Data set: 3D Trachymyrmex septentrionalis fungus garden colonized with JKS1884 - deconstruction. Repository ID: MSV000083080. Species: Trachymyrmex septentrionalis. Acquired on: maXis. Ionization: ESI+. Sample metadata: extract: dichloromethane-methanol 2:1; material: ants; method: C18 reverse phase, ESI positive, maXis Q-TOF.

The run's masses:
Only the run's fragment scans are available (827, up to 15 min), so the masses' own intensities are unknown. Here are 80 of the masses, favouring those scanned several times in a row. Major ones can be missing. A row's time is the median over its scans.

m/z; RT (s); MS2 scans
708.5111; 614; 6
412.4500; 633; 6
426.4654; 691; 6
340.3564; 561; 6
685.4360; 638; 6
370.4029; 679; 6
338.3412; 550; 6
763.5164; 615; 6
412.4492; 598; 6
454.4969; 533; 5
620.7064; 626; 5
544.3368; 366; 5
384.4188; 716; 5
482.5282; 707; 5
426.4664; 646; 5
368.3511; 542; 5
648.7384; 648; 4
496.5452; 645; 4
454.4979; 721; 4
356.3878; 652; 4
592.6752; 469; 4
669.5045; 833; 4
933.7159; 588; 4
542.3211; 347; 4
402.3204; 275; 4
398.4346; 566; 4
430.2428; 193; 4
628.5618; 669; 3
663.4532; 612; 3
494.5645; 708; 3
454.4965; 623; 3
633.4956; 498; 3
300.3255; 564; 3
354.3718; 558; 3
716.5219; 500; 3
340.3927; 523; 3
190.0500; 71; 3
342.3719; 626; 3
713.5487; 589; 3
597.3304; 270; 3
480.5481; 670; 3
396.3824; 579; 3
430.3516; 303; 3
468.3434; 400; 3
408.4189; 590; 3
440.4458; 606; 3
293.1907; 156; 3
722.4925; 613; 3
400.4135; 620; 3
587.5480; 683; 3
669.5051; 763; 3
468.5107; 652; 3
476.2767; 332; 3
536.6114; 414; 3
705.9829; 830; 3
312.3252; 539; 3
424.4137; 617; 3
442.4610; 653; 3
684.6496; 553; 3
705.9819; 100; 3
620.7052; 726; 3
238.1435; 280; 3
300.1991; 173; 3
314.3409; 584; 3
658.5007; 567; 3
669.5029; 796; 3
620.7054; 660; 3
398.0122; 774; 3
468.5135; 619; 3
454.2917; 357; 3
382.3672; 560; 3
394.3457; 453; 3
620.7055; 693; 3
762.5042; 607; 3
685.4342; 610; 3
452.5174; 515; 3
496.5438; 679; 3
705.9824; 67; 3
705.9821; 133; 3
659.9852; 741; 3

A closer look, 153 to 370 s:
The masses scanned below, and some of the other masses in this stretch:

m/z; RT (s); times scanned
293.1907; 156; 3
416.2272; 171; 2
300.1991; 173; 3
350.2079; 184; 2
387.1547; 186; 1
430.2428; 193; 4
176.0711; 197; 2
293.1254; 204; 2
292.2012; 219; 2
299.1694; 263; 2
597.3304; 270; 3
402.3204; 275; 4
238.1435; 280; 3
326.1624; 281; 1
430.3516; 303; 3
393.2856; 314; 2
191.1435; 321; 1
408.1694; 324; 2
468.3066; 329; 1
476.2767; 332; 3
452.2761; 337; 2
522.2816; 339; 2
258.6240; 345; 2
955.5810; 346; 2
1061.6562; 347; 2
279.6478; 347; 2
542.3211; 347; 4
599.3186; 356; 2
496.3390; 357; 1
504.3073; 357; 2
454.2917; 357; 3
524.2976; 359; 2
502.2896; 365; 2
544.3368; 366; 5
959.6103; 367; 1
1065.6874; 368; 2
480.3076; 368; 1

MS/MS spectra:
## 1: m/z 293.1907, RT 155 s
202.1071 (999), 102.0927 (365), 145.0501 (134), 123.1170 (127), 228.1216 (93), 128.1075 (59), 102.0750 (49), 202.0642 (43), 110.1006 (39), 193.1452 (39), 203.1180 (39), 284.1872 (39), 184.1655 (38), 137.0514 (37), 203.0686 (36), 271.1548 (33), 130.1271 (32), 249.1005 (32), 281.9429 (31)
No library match. No confident formula. Fragments with one fitting formula: 128.1075 C7H14NO+, 123.1170 C9H15+.

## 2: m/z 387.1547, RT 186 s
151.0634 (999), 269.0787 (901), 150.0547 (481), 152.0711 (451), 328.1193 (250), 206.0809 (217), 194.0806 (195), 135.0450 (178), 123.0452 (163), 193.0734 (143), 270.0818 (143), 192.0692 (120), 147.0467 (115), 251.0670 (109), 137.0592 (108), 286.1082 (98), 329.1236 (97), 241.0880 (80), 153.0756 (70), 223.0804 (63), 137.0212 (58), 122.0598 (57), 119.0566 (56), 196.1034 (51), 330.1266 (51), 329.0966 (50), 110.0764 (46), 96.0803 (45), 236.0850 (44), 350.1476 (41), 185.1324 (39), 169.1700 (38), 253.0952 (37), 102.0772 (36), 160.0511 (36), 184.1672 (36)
Tentatively N-Acetyldopamine dimer-3, CC(=O)NCCc1ccc2c(c1)OC(NC(C)=O)C(c1ccc(O)c(O)c1)O2 or a related isomer (C20H22N2O6, [M+H]+).
Candidates for C20H22N2O6 [M+H]+, with the chance of each: N-Acetyldopamine dimer-3, CC(=O)NCCc1ccc2c(c1)OC(NC(C)=O)C(c1ccc(O)c(O)c1)O2: 0.38; N-Acetyldopamine dimer-1, CC(=O)NCCc1ccc2c(c1)OC(c1ccc(O)c(O)c1)C(NC(C)=O)O2: 0.35; none of these: 0.27
Annotated peaks: m/z 96.0803 C6H10N+; m/z 122.0598 C7H8NO+; m/z 123.0452 C7H7O2+; m/z 135.0450 C8H7O2+; m/z 137.0592 C8H9O2+; m/z 150.0547 C8H8NO2+; m/z 151.0634 C8H9NO2+•; m/z 152.0711 C8H10NO2+; m/z 192.0692 C13H8N2+•; m/z 193.0734 C10H11NO3+•; m/z 194.0806 C10H12NO3+; m/z 206.0809 C11H12NO3+; m/z 251.0670 C11H11N2O5+; m/z 269.0787 C11H13N2O6+; m/z 286.1082 C16H16NO4+; m/z 328.1193 C18H18NO5+

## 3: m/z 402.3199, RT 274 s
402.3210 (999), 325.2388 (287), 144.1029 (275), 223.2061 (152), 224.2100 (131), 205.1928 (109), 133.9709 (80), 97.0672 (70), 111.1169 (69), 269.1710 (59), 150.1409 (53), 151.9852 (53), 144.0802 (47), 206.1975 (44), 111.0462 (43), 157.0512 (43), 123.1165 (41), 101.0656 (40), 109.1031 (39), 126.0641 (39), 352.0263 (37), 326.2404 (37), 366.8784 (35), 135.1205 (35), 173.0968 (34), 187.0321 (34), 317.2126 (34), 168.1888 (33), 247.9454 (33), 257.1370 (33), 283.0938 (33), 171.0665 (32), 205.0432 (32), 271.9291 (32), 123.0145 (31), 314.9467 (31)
Ion formula C22H44NO5+; adduct and structure open. A better scan would help confirm this.

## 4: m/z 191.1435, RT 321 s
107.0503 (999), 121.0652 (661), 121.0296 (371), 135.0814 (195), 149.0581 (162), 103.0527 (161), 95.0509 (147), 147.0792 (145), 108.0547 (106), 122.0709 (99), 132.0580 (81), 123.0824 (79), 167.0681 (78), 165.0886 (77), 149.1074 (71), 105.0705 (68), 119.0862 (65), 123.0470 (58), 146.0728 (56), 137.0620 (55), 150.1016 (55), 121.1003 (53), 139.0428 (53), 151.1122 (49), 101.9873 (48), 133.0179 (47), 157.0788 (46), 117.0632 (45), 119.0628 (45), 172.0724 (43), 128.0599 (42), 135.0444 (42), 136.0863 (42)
Ion formula C13H19O+; adduct and structure open. A better scan would help confirm this.
Annotated peaks: m/z 105.0705 C8H9+; m/z 107.0503 C7H7O+; m/z 119.0862 C9H11+; m/z 121.0652 C8H9O+; m/z 135.0814 C9H11O+; m/z 151.1122 C10H15O+

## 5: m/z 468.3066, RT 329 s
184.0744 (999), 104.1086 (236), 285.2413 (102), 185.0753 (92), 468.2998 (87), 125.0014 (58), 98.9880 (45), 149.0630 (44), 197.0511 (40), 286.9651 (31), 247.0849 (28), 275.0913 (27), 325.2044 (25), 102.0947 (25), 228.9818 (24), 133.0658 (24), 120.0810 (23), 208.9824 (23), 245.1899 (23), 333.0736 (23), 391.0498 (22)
[M+H]+ of LPC 14:0, C22H46NO7P (rule-based lipid annotation).
Annotated peaks: m/z 184.0744 C5H15NO4P+

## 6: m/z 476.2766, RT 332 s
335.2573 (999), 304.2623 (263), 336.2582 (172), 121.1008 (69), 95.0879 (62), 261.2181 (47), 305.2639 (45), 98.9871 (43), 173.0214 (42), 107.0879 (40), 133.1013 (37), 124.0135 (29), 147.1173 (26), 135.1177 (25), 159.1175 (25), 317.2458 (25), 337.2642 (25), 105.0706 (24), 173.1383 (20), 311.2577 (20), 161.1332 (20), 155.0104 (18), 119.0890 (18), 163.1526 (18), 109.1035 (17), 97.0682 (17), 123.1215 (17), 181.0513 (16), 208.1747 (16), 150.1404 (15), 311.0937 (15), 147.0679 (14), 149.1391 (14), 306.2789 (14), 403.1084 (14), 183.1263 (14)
Lipid: LPE 18:3 (C23H42NO7P, [M+H]+). The chain is known only by its carbons and double bonds.
Annotated peaks: m/z 121.1008 C9H13+; m/z 173.0214 C3H10O6P+; m/z 335.2573 C21H35O3+

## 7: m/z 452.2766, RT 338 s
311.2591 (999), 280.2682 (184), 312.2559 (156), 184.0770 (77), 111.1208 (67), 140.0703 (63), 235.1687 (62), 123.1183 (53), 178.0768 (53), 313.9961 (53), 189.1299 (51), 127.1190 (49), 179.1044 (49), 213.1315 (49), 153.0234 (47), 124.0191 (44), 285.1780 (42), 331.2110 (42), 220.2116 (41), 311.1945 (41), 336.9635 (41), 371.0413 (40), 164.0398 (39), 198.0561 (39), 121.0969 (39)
Ion formula C21H43NO7P+; adduct and structure open.
Annotated peaks: m/z 140.0703 C7H10NO2+; m/z 184.0770 C12H10NO+; m/z 235.1687 C15H23O2+; m/z 311.2591 C19H35O3+

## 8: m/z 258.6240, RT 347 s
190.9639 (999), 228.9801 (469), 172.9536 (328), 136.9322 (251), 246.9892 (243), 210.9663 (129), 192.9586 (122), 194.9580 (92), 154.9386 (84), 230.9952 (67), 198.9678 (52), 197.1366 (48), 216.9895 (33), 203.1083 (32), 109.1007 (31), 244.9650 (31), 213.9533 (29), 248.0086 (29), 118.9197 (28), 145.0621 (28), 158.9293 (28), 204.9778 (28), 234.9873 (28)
Reads as inorganic or metal-containing ion.

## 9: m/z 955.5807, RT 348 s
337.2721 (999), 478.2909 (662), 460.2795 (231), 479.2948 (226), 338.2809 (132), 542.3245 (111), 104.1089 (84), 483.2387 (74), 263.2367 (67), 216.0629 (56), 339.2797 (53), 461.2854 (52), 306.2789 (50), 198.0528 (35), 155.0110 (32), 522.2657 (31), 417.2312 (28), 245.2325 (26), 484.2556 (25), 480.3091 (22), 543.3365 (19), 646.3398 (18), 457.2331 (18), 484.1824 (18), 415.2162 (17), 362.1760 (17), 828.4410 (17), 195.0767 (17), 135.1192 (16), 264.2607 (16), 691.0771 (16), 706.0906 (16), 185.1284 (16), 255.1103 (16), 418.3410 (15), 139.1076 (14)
Ion formula probably C46H89N2O14P2+. Class: Glycerophospholipids.
Annotated peaks: m/z 216.0629 C5H15NO6P+; m/z 263.2367 C18H31O+; m/z 306.2789 C20H36NO+; m/z 337.2721 C16H37N2O5+; m/z 338.2809 C17H41NO3P+; m/z 339.2797 C23H35N2+; m/z 542.3245 C28H49NO7P+

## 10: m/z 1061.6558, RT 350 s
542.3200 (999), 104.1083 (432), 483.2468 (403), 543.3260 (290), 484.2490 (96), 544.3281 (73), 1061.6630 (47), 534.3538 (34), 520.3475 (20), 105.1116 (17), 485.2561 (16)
Ion formula probably C52H100N2NaO14P2+. Some main peaks are unassigned, so the spectrum may be mixed.

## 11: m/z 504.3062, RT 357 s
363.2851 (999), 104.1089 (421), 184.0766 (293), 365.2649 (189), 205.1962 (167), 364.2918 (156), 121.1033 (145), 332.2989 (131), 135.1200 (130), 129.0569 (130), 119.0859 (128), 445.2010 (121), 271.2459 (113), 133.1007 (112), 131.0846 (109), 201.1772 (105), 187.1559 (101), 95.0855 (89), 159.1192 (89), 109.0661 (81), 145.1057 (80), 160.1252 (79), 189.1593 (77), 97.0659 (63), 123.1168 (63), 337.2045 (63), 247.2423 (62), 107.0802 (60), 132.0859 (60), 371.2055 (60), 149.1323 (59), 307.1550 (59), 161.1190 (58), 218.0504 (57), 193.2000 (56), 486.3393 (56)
Ion formula probably C25H47NO7P+.

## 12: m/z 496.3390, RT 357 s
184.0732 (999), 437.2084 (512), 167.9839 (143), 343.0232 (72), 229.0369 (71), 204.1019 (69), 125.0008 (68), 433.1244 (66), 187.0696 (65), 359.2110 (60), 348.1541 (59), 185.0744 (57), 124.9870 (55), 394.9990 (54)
Ion formula C24H51NO7P+; adduct and structure open.
Annotated peaks: m/z 125.0008 C2H6O4P+; m/z 184.0732 C5H15NO4P+; m/z 204.1019 C12H14NO2+

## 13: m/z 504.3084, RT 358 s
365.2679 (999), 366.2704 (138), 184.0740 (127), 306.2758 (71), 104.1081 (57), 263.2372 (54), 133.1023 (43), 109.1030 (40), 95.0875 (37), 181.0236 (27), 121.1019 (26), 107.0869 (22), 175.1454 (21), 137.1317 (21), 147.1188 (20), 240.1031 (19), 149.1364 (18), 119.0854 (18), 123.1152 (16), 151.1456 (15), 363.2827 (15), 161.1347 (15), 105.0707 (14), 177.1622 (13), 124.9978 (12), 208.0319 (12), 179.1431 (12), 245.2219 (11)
A weak lead: LPE 20:3, C25H46NO7P, [M+H]+.
Annotated peaks: m/z 104.1081 C5H14NO+; m/z 133.1023 C10H13+; m/z 184.0740 C5H15NO4P+; m/z 263.2372 C18H31O+; m/z 365.2679 C22H37O4+

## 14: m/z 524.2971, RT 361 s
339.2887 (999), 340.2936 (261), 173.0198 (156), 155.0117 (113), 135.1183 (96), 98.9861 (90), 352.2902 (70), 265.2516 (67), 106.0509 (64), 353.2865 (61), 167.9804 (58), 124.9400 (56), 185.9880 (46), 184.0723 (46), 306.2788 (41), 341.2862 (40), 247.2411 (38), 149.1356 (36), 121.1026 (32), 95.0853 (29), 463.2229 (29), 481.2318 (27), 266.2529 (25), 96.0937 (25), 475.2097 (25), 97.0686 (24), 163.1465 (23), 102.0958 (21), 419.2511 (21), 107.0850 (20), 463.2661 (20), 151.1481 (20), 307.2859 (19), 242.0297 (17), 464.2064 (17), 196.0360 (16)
Ion formula C24H47NO9P+; adduct and structure open. A better scan would help confirm this.
Annotated peaks: m/z 106.0509 C3H8NO3+; m/z 306.2788 C20H36NO+; m/z 339.2887 C21H39O3+

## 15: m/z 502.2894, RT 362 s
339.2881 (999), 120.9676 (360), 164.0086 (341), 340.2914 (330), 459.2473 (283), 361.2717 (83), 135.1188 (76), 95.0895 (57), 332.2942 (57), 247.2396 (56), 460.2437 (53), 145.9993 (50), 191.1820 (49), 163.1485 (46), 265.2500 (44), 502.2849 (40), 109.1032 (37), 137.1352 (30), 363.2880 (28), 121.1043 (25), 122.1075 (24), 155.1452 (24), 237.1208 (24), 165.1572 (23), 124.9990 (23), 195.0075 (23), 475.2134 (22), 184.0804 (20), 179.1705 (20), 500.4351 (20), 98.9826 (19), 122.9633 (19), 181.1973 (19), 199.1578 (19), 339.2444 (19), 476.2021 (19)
C23H46NNaO7P+; most likely C23H46NO7P as [M+Na]+. No structure assigned.
Annotated peaks: m/z 163.1485 C12H19+; m/z 164.0086 C2H8NNaO4P+; m/z 265.2500 C16H34NaO+; m/z 339.2881 C19H40NaO3+; m/z 361.2717 C21H38NaO3+; m/z 459.2473 C21H41NaO7P+; m/z 460.2437 C20H40NNaO7P+

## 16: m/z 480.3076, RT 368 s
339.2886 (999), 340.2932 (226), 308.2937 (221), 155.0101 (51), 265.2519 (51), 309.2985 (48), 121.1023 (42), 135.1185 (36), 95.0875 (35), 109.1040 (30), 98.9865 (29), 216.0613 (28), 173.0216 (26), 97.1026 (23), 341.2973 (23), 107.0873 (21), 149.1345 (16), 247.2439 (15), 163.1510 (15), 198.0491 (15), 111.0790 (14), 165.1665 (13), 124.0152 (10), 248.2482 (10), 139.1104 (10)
Elutes with scan 15, and the two masses fit one molecule, C23H46NO7P, as [M+Na]+ there and [M+H]+ here. [M+H]+ of LPE 18:1, C23H46NO7P (rule-based lipid annotation).
Annotated peaks: m/z 121.1023 C9H13+; m/z 155.0101 C3H8O5P+; m/z 265.2519 C18H33O+; m/z 339.2886 C21H39O3+

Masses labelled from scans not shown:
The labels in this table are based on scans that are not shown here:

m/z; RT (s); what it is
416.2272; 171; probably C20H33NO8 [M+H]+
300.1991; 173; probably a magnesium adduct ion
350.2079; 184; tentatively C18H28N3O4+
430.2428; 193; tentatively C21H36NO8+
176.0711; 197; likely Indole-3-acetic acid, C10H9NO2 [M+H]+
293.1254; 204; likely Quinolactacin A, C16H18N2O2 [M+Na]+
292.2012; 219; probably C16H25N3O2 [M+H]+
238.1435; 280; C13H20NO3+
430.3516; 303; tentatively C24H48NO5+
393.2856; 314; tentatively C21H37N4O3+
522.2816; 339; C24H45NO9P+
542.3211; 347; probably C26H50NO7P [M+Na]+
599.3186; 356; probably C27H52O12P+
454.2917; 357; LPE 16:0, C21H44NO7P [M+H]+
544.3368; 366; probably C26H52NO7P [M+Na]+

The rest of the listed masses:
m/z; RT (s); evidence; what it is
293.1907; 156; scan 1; not assigned
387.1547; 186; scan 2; tentatively N-Acetyldopamine dimer-3 or an isomer, C20H22N2O6 [M+H]+
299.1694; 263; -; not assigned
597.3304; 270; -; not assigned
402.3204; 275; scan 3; probably C22H44NO5+
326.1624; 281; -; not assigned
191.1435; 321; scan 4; probably C13H19O+
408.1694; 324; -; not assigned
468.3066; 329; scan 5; LPC 14:0, C22H46NO7P [M+H]+
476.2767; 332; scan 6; LPE 18:3, C23H42NO7P [M+H]+
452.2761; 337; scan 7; C21H43NO7P+
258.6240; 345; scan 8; probably an inorganic or metal-containing ion
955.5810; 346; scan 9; tentatively C46H89N2O14P2+
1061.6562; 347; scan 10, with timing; probably [2M+Na]+ of the molecule that gives 542.3211 (C26H50NO7P)
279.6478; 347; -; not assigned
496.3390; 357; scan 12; C24H51NO7P+
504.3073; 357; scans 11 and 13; tentatively LPE 20:3, C25H46NO7P [M+H]+
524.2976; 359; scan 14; probably C24H47NO9P+
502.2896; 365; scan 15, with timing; probably [M+Na]+ of the molecule that gives 480.3076 (LPE 18:1)
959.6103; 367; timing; probably [2M+H]+ of the molecule that gives 480.3076 (LPE 18:1)
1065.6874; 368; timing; probably [2M+Na]+ of the molecule that gives 544.3368 (C26H52NO7P)
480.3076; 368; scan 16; LPE 18:1, C23H46NO7P [M+H]+

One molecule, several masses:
- At 347 s, 2 masses probably come from one molecule, C26H50NO7P: 542.3211 [M+Na]+ and 1061.6562 [2M+Na]+.
- At 366 s, 2 masses probably come from one molecule, C26H52NO7P: 544.3368 [M+Na]+ and 1065.6874 [2M+Na]+.
- At 368 s, 3 masses probably come from one molecule, LPE 18:1 (C23H46NO7P): 480.3076 [M+H]+, 502.2896 [M+Na]+ and 959.6103 [2M+H]+.